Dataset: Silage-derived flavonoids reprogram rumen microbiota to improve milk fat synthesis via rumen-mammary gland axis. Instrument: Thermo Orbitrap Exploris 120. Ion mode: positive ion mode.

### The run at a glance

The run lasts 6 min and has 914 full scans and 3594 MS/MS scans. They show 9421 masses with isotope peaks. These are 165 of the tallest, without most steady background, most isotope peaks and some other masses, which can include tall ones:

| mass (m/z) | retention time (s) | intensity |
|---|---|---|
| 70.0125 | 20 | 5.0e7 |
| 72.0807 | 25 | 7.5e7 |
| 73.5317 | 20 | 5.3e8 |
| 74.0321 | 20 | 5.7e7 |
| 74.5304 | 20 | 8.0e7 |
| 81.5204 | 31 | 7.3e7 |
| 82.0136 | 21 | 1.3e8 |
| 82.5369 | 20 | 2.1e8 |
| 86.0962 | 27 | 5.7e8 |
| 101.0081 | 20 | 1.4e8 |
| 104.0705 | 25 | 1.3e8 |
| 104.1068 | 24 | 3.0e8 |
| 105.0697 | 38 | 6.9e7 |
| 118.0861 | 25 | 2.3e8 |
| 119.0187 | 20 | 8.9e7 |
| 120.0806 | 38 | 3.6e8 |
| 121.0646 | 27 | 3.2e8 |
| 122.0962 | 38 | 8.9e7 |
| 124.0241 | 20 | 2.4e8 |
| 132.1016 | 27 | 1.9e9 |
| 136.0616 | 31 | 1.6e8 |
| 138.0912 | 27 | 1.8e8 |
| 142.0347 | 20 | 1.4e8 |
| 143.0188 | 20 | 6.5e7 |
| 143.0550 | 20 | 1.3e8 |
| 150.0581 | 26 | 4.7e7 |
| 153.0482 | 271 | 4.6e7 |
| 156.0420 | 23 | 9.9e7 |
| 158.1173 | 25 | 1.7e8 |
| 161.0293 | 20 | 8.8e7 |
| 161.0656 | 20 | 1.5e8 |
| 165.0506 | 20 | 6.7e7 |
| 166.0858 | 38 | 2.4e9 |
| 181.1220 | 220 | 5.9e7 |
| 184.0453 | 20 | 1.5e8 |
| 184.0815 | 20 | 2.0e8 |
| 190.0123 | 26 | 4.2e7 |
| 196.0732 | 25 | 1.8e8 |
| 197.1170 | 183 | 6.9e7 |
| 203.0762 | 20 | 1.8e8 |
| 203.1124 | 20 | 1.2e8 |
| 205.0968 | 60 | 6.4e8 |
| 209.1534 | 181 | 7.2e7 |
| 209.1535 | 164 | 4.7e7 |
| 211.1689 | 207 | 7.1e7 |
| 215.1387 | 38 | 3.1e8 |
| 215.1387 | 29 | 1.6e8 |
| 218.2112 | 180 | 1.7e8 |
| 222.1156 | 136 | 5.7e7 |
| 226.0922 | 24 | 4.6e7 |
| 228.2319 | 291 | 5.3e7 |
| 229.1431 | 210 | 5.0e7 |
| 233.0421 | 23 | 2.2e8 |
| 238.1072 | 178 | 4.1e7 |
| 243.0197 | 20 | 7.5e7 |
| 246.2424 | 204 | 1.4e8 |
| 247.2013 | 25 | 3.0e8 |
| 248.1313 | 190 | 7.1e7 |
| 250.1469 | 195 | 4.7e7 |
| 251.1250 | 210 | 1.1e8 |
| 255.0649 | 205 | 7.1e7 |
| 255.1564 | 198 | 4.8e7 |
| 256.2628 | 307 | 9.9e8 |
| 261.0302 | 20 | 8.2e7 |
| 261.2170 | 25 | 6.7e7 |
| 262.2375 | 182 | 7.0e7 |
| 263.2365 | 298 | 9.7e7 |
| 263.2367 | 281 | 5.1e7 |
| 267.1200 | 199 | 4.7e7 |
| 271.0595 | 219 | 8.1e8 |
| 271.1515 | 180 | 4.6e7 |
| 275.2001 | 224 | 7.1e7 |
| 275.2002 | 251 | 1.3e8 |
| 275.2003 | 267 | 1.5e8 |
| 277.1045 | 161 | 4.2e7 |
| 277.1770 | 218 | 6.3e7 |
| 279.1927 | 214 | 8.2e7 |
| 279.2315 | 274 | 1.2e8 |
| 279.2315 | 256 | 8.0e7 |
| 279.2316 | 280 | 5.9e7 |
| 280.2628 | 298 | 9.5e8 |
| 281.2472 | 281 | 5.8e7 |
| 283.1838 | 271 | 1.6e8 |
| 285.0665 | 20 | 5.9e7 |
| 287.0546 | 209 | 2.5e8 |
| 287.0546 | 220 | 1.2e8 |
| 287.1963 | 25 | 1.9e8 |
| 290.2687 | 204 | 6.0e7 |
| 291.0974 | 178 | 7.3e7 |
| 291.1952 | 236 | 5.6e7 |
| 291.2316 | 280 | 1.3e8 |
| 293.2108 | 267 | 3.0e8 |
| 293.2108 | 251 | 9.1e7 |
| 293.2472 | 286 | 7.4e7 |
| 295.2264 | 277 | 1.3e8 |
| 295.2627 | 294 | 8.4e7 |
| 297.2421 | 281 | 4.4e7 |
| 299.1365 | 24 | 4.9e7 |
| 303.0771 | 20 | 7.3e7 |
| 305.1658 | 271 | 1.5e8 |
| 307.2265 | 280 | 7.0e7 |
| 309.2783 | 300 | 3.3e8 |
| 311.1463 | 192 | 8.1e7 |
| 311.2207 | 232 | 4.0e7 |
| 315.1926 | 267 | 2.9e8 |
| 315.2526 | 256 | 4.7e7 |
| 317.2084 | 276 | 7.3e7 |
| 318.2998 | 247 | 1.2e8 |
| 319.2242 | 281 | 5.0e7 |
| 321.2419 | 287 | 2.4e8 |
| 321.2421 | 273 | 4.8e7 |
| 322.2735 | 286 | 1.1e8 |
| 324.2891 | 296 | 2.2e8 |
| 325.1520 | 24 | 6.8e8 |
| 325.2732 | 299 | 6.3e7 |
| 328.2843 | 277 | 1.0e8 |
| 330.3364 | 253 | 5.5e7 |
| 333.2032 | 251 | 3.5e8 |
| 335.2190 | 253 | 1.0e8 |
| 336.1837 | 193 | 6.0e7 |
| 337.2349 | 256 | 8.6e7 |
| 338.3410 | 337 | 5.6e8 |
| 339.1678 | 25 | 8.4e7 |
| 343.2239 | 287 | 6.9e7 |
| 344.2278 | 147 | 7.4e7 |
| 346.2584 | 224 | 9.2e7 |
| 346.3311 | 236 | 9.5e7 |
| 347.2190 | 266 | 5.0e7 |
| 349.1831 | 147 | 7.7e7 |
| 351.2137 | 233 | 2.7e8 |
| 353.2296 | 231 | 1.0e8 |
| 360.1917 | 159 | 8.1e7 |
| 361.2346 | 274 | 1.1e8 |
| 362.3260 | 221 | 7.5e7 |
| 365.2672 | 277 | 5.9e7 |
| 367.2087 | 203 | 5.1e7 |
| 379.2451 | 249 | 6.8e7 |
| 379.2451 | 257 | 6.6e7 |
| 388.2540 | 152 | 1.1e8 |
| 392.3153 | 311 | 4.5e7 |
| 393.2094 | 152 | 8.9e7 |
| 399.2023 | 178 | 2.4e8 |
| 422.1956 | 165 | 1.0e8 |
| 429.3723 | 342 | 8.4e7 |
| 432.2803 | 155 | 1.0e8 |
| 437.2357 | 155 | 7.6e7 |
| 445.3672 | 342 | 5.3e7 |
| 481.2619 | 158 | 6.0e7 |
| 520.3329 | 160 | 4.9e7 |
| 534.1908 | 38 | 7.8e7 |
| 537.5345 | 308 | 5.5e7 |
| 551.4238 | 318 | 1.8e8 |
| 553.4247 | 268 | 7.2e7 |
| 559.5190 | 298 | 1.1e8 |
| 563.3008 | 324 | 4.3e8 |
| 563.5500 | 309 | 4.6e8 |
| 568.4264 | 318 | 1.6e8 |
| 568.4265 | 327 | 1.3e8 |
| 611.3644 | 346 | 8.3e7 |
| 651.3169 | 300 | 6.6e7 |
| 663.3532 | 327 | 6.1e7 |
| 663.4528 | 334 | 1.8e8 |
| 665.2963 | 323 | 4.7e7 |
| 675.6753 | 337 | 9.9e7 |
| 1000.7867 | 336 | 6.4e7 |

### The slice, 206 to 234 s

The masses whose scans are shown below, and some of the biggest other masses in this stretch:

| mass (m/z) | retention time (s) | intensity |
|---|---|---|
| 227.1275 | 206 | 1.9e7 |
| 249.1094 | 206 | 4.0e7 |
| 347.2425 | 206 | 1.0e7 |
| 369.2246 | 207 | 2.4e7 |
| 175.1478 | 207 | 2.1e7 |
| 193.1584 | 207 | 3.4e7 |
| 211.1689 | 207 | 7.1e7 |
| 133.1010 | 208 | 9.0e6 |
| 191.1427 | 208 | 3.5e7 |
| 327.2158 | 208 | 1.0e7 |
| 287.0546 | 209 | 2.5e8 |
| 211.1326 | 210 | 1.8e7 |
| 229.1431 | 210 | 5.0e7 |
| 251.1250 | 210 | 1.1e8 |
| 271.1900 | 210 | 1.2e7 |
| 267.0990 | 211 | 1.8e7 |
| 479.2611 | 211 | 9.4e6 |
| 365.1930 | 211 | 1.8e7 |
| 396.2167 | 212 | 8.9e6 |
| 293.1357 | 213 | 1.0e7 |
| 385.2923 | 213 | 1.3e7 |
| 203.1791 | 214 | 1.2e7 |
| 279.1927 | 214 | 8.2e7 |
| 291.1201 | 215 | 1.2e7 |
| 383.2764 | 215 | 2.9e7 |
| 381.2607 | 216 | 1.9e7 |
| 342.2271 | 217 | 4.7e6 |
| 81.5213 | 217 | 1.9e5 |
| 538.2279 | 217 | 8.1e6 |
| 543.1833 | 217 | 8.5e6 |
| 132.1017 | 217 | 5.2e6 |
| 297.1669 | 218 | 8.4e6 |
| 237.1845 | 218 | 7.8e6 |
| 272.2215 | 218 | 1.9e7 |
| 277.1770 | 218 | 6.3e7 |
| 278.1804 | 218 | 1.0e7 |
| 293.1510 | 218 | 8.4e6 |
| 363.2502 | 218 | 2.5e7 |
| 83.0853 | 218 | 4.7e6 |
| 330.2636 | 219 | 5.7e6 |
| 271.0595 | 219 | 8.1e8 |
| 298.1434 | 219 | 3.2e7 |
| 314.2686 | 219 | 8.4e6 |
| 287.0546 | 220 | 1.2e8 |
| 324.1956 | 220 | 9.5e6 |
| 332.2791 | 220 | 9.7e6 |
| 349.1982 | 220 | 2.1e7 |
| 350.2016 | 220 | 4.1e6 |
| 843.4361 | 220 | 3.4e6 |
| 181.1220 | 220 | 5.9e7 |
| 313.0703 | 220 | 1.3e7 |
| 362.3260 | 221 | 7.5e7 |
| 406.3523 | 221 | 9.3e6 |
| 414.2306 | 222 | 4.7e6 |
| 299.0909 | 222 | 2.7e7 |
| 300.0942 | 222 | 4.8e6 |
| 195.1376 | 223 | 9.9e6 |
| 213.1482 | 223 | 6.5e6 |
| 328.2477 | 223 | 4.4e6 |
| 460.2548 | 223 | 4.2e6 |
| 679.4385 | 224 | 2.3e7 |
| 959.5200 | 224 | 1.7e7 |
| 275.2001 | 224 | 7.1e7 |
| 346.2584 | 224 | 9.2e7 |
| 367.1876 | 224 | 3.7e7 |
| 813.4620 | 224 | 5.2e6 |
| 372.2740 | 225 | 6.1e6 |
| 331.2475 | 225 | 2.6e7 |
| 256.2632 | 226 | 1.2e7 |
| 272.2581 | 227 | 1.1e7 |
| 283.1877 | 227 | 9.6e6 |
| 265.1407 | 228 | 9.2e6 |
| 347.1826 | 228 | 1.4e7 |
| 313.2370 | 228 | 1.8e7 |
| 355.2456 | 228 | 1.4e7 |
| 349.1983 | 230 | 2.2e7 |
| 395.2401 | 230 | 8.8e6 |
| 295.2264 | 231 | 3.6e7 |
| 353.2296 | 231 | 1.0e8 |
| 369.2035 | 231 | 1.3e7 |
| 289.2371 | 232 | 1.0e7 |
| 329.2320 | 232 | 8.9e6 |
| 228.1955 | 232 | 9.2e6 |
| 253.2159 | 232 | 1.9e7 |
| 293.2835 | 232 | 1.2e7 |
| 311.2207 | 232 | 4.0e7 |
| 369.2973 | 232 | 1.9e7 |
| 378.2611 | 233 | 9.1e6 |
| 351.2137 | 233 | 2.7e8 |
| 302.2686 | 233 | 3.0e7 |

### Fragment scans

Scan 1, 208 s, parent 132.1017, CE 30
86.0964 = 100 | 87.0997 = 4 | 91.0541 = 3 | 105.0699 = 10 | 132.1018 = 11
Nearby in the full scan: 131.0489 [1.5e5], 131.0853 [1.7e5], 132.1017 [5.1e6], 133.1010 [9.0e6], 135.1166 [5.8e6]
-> Tentatively Leucine, CC(C)CC(N)C(=O)O or a related isomer (C6H13NO2, [M+H]+). Confidence 0.61.
Peaks:
- 86.0964: C5H12N+ (CH2O2 lost)
- 132.1018: C6H14NO2+ (precursor)

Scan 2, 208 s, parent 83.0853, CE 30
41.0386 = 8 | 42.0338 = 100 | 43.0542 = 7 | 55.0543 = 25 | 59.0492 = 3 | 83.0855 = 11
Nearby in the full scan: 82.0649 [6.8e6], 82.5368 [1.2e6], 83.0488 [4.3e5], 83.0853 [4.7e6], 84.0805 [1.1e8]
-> The ion is C6H11+. Some main peaks are unassigned, so the spectrum may be mixed.

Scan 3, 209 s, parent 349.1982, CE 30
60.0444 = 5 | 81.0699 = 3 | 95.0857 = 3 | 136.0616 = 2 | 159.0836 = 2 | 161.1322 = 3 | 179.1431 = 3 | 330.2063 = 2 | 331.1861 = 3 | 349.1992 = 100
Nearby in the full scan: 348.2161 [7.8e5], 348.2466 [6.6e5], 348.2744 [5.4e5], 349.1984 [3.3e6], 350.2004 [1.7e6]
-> Small ions: 161.1322 C12H17+, 136.0616 C5H6N5+, 95.0857 C7H11+, 81.0699 C6H9+, 60.0444 C2H6NO+. Often a marker: 136.0616 (protonated adenine); isomers are possible.

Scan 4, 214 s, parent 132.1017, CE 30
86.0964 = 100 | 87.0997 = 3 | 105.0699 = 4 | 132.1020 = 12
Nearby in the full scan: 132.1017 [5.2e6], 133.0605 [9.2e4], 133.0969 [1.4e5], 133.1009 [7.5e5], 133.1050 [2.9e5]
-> The ion is C6H14NO2+. Confidence 1.00. Likely class: Carboxylic acids and derivatives.
Peaks:
- 86.0964: C5H12N+ (CH2O2 lost)
- 132.1020: C6H14NO2+ (precursor)

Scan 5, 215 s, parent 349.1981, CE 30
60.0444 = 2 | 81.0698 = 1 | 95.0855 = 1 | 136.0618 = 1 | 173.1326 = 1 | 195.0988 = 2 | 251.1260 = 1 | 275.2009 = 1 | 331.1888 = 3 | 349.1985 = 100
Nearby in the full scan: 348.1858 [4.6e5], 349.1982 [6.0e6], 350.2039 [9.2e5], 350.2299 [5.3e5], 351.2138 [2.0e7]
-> Neutral losses: H2O to 331.1888. Small ions: 173.1326 C13H17+, 136.0618 C5H6N5+, 95.0855 C7H11+, 81.0698 C6H9+, 60.0444 C2H6NO+. Often a marker: 136.0618 (protonated adenine); isomers are possible.

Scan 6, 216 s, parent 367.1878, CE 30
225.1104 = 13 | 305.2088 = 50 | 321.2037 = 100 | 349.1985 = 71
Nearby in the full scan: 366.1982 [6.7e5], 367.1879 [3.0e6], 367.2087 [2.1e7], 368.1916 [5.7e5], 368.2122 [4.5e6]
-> The ion is C18H32KO5+. This ion alone may not settle the call. The spectrum may be mixed.

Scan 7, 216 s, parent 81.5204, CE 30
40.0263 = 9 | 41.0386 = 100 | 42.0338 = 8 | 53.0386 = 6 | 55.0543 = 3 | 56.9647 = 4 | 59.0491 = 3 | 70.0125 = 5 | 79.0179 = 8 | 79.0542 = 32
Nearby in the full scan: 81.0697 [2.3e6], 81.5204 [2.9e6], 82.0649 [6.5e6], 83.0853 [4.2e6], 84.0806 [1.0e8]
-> No confident match or formula. The spectrum may be mixed.

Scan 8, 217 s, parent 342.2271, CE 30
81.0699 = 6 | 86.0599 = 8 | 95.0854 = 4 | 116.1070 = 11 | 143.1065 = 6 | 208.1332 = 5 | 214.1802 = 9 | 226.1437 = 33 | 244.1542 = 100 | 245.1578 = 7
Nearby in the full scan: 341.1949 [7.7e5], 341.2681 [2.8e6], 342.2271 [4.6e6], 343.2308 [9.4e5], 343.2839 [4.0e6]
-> Tentative composition C18H32NO5+. Confidence 0.82.
Peaks:
- 81.0699: C6H9+
- 86.0599: C4H8NO+
- 95.0854: C7H11+
- 116.1070: C6H14NO+
- 143.1065: C8H15O2+ (C10H17NO3 lost)
- 208.1332: C12H18NO2+ (C6H14O3 lost)
- 214.1802: C12H24NO2+ (C6H8O3 lost)
- 226.1437: C12H20NO3+ (C6H12O2 lost)
- 244.1542: C12H22NO4+ (C6H10O lost)

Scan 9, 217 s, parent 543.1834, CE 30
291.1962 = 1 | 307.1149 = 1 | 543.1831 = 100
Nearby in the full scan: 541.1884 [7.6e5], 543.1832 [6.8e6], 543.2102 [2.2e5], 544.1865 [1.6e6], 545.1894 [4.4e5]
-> The ion is C26H32NaO11+. Confidence 0.95.
Peaks:
- 291.1962: C18H27O3+
- 307.1149: C14H20NaO6+
- 543.1831: C26H32NaO11+ (precursor)

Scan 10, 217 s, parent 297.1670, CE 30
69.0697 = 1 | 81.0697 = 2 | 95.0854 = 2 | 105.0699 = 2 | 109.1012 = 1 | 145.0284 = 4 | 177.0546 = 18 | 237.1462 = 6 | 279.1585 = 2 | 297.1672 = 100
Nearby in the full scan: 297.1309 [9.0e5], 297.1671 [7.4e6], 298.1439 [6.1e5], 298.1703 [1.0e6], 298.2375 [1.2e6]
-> The ion is C14H26NaO5+. This ion alone may not settle the call.

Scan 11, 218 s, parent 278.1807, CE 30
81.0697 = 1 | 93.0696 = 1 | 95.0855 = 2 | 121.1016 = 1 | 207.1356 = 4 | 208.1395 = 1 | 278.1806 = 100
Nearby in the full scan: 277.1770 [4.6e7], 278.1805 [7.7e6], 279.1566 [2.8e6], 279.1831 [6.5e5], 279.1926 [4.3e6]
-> Tentative composition C15H26NaO3+. The selected precursor is its M+1 isotope peak. Confidence 0.70.

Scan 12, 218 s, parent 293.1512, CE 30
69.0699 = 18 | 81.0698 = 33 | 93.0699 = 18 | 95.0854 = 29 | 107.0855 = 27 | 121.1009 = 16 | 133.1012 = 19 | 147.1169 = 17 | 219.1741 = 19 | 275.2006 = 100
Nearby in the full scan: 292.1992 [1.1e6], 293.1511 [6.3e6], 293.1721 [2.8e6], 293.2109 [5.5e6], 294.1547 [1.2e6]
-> Small ions: 147.1169 C11H15+, 133.1012 C10H13+, 121.1009 C9H13+, 107.0855 C8H11+, 95.0854 C7H11+, 93.0699 C7H9+, 81.0698 C6H9+, 69.0699 C5H9+. The spectrum may be mixed.

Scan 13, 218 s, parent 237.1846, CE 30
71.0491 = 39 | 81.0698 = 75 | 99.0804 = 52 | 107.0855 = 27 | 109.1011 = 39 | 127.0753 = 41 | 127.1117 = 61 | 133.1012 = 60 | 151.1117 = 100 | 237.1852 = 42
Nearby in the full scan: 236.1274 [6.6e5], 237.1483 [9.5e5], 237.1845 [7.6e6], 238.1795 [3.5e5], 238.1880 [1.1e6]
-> The ion is C15H25O2+. Confidence 1.00.
Peaks:
- 71.0491: C4H7O+ (C11H18O lost)
- 81.0698: C6H9+ (C9H16O2 lost)
- 99.0804: C6H11O+ (C9H14O lost)
- 107.0855: C8H11+ (C7H14O2 lost)
- 109.1011: C8H13+ (C7H12O2 lost)
- 127.0753: C7H11O2+ (C8H14 lost)
- 127.1117: C8H15O+ (C7H10O lost)
- 133.1012: C10H13+ (C5H12O2 lost)
- 151.1117: C10H15O+ (C5H10O lost)
- 237.1852: C15H25O2+ (precursor)

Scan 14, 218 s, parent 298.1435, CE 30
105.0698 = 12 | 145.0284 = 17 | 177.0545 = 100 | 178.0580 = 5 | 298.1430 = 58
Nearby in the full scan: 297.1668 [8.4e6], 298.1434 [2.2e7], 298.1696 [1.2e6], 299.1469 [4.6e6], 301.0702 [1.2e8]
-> The ion is C18H20NO3+. Confidence 1.00. Likely class: Cinnamic acids and derivatives.
Peaks:
- 105.0698: C8H9+ (C10H11NO3 lost)
- 145.0284: C9H5O2+ (C9H15NO lost)
- 177.0545: C10H9O3+ (C8H11N lost)
- 298.1430: C18H20NO3+ (precursor)

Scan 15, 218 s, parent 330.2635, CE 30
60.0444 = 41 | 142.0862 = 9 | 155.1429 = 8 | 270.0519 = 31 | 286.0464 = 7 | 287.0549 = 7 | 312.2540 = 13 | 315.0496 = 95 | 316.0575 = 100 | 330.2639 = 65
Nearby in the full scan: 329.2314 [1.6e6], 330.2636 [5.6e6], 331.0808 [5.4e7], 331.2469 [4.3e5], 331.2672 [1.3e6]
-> Tentative composition C18H36NO4+. Some main peaks are unassigned, so the spectrum may be mixed.

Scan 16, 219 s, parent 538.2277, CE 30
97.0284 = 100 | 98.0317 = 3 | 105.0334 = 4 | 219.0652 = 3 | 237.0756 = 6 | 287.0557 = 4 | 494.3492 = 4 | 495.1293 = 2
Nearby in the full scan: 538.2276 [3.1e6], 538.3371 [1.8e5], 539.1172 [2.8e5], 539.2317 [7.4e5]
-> C26H36NO11+; most likely C26H32O11 as [M+NH4]+. No structure assigned. Confidence 0.99. Likely class: Organooxygen compounds.
Structure candidates for C26H32O11 [M+NH4]+, most likely first:
- O=C(OCC1(O)COC(OC2C(OCCc3ccccc3)OC(CO)C(O)C2O)C1O)c1ccccc1 (in silico) 0.07
- O=C(OCC1(O)COC(OCC2OC(OCCc3ccccc3)C(O)C(O)C2O)C1O)c1ccccc1 (in silico) 0.04
- none of these 0.89
Peaks:
- 97.0284: C5H5O2+
- 237.0756: C12H13O5+
- 287.0557: C15H11O6+

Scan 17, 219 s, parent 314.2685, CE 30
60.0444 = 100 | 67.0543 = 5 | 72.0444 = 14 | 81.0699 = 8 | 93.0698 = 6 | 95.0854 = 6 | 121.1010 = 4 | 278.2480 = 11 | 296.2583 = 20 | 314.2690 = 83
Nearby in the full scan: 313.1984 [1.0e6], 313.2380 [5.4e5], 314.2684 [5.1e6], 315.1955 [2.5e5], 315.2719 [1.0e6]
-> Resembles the [M+H]+ spectrum of 3-hydroxyhexadecanoyl glycine (CCCCCCCCCCCCCC(O)CC(=O)NCC(=O)O, m/z 330.2639); the precursor differs by -O. So [M+H]+ of C18H35NO3. Likely change: one oxygen fewer (a deoxy form). The scaffold is a hypothesis.
Peaks:
- 60.0444: C2H6NO+
- 67.0543: C5H7+
- 81.0699: C6H9+
- 93.0698: C7H9+
- 95.0854: C7H11+
- 121.1010: C9H13+
- 296.2583: C18H34NO2+ (H2O lost)
- 314.2690: C18H36NO3+ (precursor)

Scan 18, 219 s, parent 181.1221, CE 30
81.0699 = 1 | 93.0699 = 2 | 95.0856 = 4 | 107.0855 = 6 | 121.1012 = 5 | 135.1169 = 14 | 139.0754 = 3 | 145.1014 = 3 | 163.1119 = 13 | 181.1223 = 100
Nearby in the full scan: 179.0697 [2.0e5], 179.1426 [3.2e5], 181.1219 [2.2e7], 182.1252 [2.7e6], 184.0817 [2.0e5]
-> Putatively Dihydroactinidiolide (C11H16O2, [M+H]+): CC1(C)CCCC2(C)OC(=O)C=C12. Class: Benzofurans.
Peaks:
- 81.0699: C6H9+ (C5H8O2 lost)
- 93.0699: C7H9+ (C4H8O2 lost)
- 95.0856: C7H11+ (C4H6O2 lost)
- 107.0855: C8H11+ (C3H6O2 lost)
- 121.1012: C9H13+ (C2H4O2 lost)
- 135.1169: C10H15+ (CH2O2 lost)
- 139.0754: C8H11O2+ (C3H6 lost)
- 145.1014: C11H13+ (2 H2O lost)
- 163.1119: C11H15O+ (H2O lost)
- 181.1223: C11H17O2+ (precursor)

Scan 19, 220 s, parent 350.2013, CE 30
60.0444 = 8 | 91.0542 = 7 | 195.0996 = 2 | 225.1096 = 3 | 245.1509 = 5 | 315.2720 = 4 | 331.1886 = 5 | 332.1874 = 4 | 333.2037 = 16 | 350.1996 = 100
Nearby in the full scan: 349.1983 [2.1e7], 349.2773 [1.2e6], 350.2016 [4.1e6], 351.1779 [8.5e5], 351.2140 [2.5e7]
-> Small ions: 91.0542 C7H7+, 60.0444 C2H6NO+. Often a marker: 91.0542 (benzyl or tropylium); isomers are possible.

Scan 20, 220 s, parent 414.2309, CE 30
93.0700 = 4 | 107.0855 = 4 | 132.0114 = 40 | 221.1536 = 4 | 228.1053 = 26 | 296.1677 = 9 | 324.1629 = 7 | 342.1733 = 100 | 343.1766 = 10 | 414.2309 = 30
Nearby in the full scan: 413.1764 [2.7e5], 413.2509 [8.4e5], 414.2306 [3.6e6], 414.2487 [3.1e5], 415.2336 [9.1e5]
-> C21H36NO5S+; most likely C21H35NO5S as [M+H]+. No structure assigned. Confidence 0.71.
Peaks:
- 132.0114: C4H6NO2S+
- 228.1053: C11H18NO2S+ (C10H18O3 lost)
- 296.1677: C16H26NO2S+ (C5H10O3 lost)
- 324.1629: C17H26NO3S+ (C4H10O2 lost)
- 342.1733: C17H28NO4S+ (C4H8O lost)
- 414.2309: C21H36NO5S+ (precursor)

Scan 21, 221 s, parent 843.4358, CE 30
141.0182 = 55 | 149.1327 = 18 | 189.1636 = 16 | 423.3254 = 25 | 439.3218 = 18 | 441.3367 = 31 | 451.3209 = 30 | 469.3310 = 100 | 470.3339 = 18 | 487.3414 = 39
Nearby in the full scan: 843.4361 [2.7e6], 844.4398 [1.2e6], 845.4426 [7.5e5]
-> Level 3: related to the [M+H]+ ion of Hexopyranose, 1-O-[(3beta,5xi,9xi)-3-(hexopyranuronosyloxy)-23,24-dihydroxy-28-oxoolean-12-en-28-yl]-, CC1(C)CCC2(C(=O)OC3OC(CO)C(O)C(O)C3O)CCC3(C)C(=CCC4C5(C)CCC(OC6OC(C(=O)O)C(O)C(O)C6O)C(CO)(CO)C5CCC43C)C2C1, with +O (+15.9949 Da). Formula C42H66O17, [M+H]+. The link is tentative.
Peaks:
- 141.0182: C6H5O4+
- 149.1327: C11H17+
- 189.1636: C14H21+
- 423.3254: C29H43O2+
- 439.3218: C29H43O3+
- 441.3367: C29H45O3+
- 451.3209: C30H43O3+
- 469.3310: C30H45O4+
- 487.3414: C30H47O5+

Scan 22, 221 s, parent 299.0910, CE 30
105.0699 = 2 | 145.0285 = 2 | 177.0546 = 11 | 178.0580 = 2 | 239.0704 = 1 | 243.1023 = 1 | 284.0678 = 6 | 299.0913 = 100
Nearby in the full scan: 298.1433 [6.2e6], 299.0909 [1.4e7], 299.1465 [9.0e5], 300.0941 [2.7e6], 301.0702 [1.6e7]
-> C17H15O5+; most likely C17H14O5 as [M+H]+. No structure assigned. Confidence 0.96.
Peaks:
- 105.0699: C8H9+ (C9H6O5 lost)
- 145.0285: C9H5O2+ (C8H10O3 lost)
- 177.0546: C10H9O3+ (C7H6O2 lost)
- 239.0704: C15H11O3+ (C2H4O2 lost)
- 243.1023: C15H15O3+ (C2O2 lost)
- 284.0678: C16H12O5+•
- 299.0913: C17H15O5+ (precursor)

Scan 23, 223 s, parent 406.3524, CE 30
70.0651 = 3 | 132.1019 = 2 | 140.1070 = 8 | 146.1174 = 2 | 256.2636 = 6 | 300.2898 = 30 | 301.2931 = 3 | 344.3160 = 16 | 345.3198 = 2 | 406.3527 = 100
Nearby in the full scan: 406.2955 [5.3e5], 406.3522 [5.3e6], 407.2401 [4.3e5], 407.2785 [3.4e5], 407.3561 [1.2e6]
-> The ion is C22H48NO5+. Confidence 0.97. Likely class: Organonitrogen compounds.
Peaks:
- 70.0651: C4H8N+
- 132.1019: C6H14NO2+
- 140.1070: C8H14NO+
- 146.1174: C7H16NO2+
- 256.2636: C16H34NO+ (C6H14O4 lost)
- 300.2898: C18H38NO2+ (C4H10O3 lost)
- 344.3160: C20H42NO3+ (C2H6O2 lost)
- 406.3527: C22H48NO5+ (precursor)

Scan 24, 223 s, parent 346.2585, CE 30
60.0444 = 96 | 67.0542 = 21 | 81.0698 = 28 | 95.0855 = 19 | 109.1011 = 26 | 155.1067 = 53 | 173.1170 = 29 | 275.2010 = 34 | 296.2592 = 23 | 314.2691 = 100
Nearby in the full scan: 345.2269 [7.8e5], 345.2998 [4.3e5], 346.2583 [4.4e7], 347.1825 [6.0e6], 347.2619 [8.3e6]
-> The ion is C18H36NO5+. Confidence 1.00.
Peaks:
- 60.0444: C2H6NO+
- 67.0542: C5H7+
- 81.0698: C6H9+
- 95.0855: C7H11+
- 109.1011: C8H13+
- 155.1067: C9H15O2+ (C9H21NO3 lost)
- 173.1170: C9H17O3+ (C9H19NO2 lost)
- 275.2010: C18H27O2+

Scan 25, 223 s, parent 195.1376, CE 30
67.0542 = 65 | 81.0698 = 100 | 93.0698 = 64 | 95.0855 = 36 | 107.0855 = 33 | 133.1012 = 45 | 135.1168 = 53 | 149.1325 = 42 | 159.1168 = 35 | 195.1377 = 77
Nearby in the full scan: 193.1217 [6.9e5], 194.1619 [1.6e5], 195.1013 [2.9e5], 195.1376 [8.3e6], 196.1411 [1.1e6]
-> The ion is C12H19O2+. Confidence 1.00.
Peaks:
- 67.0542: C5H7+ (C7H12O2 lost)
- 81.0698: C6H9+ (C6H10O2 lost)
- 93.0698: C7H9+ (C5H10O2 lost)
- 95.0855: C7H11+ (C5H8O2 lost)
- 107.0855: C8H11+ (C4H8O2 lost)
- 133.1012: C10H13+ (C2H6O2 lost)
- 135.1168: C10H15+ (C2H4O2 lost)
- 149.1325: C11H17+ (CH2O2 lost)
- 159.1168: C12H15+ (2 H2O lost)
- 195.1377: C12H19O2+ (precursor)

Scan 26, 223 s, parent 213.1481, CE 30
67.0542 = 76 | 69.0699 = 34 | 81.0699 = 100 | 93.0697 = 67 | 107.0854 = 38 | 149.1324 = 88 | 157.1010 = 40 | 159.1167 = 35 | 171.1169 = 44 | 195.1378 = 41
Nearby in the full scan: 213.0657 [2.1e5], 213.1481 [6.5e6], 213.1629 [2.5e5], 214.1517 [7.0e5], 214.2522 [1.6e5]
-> Formula only (level 4): ion C12H21O3+; adduct uncertain.
Peaks:
- 67.0542: C5H7+ (C7H14O3 lost)
- 69.0699: C5H9+ (C7H12O3 lost)
- 81.0699: C6H9+ (C6H12O3 lost)
- 93.0697: C7H9+ (C5H12O3 lost)
- 107.0854: C8H11+ (C4H10O3 lost)
- 149.1324: C11H17+ (CH2O2 + H2O lost)
- 159.1167: C12H15+ (3 H2O lost)
- 195.1378: C12H19O2+ (H2O lost)

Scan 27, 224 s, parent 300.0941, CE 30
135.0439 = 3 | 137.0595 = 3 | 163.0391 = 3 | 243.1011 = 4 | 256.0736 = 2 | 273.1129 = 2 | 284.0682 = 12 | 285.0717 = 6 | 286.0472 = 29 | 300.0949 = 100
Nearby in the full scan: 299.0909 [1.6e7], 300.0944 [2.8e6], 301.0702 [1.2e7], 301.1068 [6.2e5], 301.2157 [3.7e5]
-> The ion is C17H15O5+. The selected precursor is its M+1 isotope peak.

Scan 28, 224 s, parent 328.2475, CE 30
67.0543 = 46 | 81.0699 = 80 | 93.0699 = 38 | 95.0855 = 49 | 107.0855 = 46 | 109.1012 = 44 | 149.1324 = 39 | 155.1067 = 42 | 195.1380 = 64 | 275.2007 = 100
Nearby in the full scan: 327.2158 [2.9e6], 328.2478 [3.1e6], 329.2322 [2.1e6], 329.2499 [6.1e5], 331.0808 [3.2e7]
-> The ion is C18H34NO4+. Confidence 1.00.
Peaks:
- 67.0543: C5H7+
- 81.0699: C6H9+
- 93.0699: C7H9+
- 95.0855: C7H11+
- 107.0855: C8H11+
- 109.1012: C8H13+
- 149.1324: C11H17+ (C7H17NO4 lost)
- 155.1067: C9H15O2+ (C9H19NO2 lost)
- 195.1380: C12H19O2+ (C6H15NO2 lost)
- 275.2007: C18H27O2+ (2 H2O + NH3 lost)

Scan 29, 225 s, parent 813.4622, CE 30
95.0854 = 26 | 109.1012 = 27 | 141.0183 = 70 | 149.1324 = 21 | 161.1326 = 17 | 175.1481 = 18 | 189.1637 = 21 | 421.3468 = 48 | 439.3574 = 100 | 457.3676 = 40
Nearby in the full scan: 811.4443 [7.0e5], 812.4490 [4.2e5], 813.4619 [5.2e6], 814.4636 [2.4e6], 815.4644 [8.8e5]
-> Tentatively Kudzusaponin SA1, CC1(C)CC2C3=CCC4C5(C)CCC(OC6OC(C(=O)O)C(O)C(O)C6OC6OC(CO)C(O)C(O)C6O)C(C)(CO)C5CCC4(C)C3(C)CCC2(C)C(O)C1O or a related isomer (C42H68O15, [M+H]+). Confidence 0.52.
Structure candidates for C42H68O15 [M+H]+, most likely first:
- Kudzusaponin SA1, CC1(C)CC2C3=CCC4C5(C)CCC(OC6OC(C(=O)O)C(O)C(O)C6OC6OC(CO)C(O)C(O)C6O)C(C)(CO)C5CCC4(C)C3(C)CCC2(C)C(O)C1O 0.16
- none of these 0.84
Peaks:
- 95.0854: C7H11+
- 109.1012: C8H13+
- 141.0183: C6H5O4+
- 149.1324: C11H17+
- 161.1326: C12H17+
- 175.1481: C13H19+
- 189.1637: C14H21+
- 421.3468: C30H45O+
- 439.3574: C30H47O2+
- 457.3676: C30H49O3+

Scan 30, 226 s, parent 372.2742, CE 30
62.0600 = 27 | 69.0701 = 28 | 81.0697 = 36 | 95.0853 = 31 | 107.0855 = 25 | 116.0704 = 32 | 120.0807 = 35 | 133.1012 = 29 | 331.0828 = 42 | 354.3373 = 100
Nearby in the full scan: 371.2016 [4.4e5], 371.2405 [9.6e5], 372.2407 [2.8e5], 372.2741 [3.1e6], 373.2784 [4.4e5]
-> Tentative composition C20H38NO5+. Confidence 0.60.
Peaks:
- 62.0600: C2H8NO+
- 69.0701: C5H9+
- 81.0697: C6H9+
- 95.0853: C7H11+
- 107.0855: C8H11+
- 116.0704: C5H10NO2+
- 120.0807: C8H10N+
- 133.1012: C10H13+

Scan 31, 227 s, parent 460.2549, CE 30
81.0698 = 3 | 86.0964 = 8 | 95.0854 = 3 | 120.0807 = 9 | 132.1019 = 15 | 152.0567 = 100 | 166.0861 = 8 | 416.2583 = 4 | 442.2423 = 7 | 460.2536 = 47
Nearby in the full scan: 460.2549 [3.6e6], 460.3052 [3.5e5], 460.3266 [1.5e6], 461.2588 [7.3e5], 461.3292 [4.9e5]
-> Small ions: 132.1019 C6H14NO2+, 120.0807 C8H10N+, 86.0964 C5H12N+.

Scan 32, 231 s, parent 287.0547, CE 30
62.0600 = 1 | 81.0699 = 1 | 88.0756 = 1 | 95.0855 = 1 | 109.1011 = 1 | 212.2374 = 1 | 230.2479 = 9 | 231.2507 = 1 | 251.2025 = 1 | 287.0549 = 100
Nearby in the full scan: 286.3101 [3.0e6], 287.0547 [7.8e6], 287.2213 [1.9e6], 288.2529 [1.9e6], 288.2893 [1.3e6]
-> Tentative composition C15H11O6+. This ion alone may not settle the call.

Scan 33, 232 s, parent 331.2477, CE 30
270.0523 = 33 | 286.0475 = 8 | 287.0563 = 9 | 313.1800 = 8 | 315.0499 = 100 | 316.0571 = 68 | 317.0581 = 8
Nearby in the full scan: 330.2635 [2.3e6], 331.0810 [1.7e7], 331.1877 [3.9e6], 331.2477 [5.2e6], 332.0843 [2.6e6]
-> Tentative composition C18H35O5+. This ion alone may not settle the call. The spectrum may be mixed.

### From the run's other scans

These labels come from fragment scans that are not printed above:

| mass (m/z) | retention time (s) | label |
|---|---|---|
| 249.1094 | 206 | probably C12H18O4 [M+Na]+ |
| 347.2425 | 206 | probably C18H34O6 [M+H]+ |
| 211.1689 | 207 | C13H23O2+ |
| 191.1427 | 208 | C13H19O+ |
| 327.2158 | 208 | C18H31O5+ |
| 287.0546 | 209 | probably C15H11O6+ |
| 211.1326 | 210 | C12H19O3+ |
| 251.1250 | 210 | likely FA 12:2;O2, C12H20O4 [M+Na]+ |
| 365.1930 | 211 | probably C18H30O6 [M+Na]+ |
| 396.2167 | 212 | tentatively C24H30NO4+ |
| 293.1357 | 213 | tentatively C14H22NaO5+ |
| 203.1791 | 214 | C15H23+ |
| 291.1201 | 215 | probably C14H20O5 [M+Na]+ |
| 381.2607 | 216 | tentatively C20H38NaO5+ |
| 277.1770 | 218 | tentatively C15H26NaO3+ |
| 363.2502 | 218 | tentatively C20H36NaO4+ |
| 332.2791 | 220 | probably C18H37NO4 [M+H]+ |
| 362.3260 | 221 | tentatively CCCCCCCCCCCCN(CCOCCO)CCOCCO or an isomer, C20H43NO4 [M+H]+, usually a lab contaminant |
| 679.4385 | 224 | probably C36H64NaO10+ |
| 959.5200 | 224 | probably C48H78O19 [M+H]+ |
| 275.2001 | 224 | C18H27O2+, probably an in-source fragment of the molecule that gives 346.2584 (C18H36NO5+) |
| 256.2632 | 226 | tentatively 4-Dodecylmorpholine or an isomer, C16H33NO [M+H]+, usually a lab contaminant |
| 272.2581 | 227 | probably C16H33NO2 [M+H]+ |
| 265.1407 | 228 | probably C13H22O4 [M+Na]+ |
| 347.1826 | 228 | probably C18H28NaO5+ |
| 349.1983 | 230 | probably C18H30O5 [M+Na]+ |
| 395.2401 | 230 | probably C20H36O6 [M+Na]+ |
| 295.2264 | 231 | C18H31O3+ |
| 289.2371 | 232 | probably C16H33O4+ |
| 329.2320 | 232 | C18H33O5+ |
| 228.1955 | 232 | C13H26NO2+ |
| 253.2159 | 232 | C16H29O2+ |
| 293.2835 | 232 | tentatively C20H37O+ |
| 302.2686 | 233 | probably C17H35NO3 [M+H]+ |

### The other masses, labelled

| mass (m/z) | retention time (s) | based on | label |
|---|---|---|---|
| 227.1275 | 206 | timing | probably [M+H]+ of the molecule that gives 249.1094 (C12H18O4) |
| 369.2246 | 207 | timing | probably [M+Na]+ of the molecule that gives 347.2425 (C18H34O6) |
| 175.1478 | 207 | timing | probably [M+H-2H2O]+ of the molecule that gives 211.1689 (C13H22O2) |
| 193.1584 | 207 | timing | probably [M+H-H2O]+ of the molecule that gives 211.1689 (C13H22O2) |
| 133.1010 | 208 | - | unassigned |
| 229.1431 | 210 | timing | probably [M+H]+ of the molecule that gives 251.1250 (likely FA 12:2;O2) |
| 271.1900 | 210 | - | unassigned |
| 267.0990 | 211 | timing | probably [M+K]+ of the molecule that gives 251.1250 (likely FA 12:2;O2) |
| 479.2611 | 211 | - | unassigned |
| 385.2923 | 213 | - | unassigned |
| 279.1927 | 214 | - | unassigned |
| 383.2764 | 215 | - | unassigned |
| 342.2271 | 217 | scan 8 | tentatively C18H32NO5+ |
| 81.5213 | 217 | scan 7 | unassigned |
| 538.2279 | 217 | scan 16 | probably C26H32O11 [M+NH4]+ |
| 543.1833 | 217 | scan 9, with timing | probably [M+Na]+ of the molecule that gives 538.2279 (C26H32O11) |
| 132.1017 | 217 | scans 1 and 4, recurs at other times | tentatively Leucine or an isomer, C6H13NO2 [M+H]+ (perhaps background, or a peak's tail) |
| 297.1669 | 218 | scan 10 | probably C14H26NaO5+ |
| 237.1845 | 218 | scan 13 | C15H25O2+ |
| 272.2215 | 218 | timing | probably [M+NH4]+ of the molecule that gives 277.1770 (tentatively C15H26O3) |
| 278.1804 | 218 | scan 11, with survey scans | probably an isotope peak of 277.1770 |
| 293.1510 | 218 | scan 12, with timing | probably [M+K]+ of the molecule that gives 277.1770 (tentatively C15H26O3) |
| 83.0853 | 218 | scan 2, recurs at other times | probably C6H11+ (the spectrum may be mixed) (perhaps background, or a peak's tail) |
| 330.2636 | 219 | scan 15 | tentatively C18H36NO4+ (the spectrum may be mixed) |
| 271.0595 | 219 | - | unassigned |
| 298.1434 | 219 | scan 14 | C18H20NO3+ |
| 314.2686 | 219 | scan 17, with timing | probably [M+H-H2O]+ of the molecule that gives 332.2791 (C18H37NO4) |
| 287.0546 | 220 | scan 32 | tentatively C15H11O6+ |
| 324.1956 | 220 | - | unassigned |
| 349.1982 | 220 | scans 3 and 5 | unassigned |
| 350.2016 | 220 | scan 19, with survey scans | probably an isotope peak of 349.1982 |
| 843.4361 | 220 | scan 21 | probably C42H66O17 [M+H]+ |
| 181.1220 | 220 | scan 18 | putatively Dihydroactinidiolide, C11H16O2 [M+H]+ |
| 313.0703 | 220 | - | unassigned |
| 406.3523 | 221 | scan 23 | C22H48NO5+ |
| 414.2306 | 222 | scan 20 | probably C21H35NO5S [M+H]+ |
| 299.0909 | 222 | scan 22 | probably C17H14O5 [M+H]+ |
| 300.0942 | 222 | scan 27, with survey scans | probably an isotope peak of 299.0909 |
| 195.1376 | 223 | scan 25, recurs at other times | C12H19O2+ (perhaps background, or a peak's tail) |
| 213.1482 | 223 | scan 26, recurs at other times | C12H21O3+ (perhaps background, or a peak's tail) |
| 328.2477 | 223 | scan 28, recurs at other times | C18H34NO4+ (perhaps background, or a peak's tail) |
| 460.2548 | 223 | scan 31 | unassigned |
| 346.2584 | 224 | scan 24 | C18H36NO5+ |
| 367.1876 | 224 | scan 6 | probably C18H32KO5+ (the spectrum may be mixed) |
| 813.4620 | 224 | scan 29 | tentatively Kudzusaponin SA1 or an isomer, C42H68O15 [M+H]+ |
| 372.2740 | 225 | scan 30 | tentatively C20H38NO5+ |
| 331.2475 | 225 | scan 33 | tentatively C18H35O5+ (the spectrum may be mixed) |
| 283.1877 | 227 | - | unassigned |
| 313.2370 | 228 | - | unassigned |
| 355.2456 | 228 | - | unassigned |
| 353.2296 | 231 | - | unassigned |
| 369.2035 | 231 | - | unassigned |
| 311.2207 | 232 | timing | probably [M+H-H2O]+ of the molecule that gives 329.2320 (C18H32O5) |
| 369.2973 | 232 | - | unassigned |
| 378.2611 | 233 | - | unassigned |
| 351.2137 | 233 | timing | probably [M+Na]+ of the molecule that gives 329.2320 (C18H32O5) |

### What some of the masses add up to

- At 206 s, 2 masses probably come from one molecule, C12H18O4: 249.1094 [M+Na]+ and 227.1275 [M+H]+.
- At 206 s, 2 masses probably come from one molecule, C18H34O6: 347.2425 [M+H]+ and 369.2246 [M+Na]+.
- At 207 s, 3 masses probably come from one molecule, C13H22O2: 211.1689 [M+H]+, 193.1584 [M+H-H2O]+ and 175.1478 [M+H-2H2O]+.
- At 210 s, 3 masses probably come from one molecule, likely FA 12:2;O2 (C12H20O4): 251.1250 [M+Na]+, 229.1431 [M+H]+ and 267.0990 [M+K]+.
- At 217 s, 2 masses probably come from one molecule, C26H32O11: 538.2279 [M+NH4]+ and 543.1833 [M+Na]+.
- At 218 s, 3 masses probably come from one molecule, C15H26O3: 277.1770 [M+Na]+, 272.2215 [M+NH4]+ and 293.1510 [M+K]+.
- At 220 s, 2 masses probably come from one molecule, C18H37NO4: 332.2791 [M+H]+ and 314.2686 [M+H-H2O]+.
- At 232 s, 3 masses probably come from one molecule, C18H32O5: 329.2320 [M+H]+, 351.2137 [M+Na]+ and 311.2207 [M+H-H2O]+.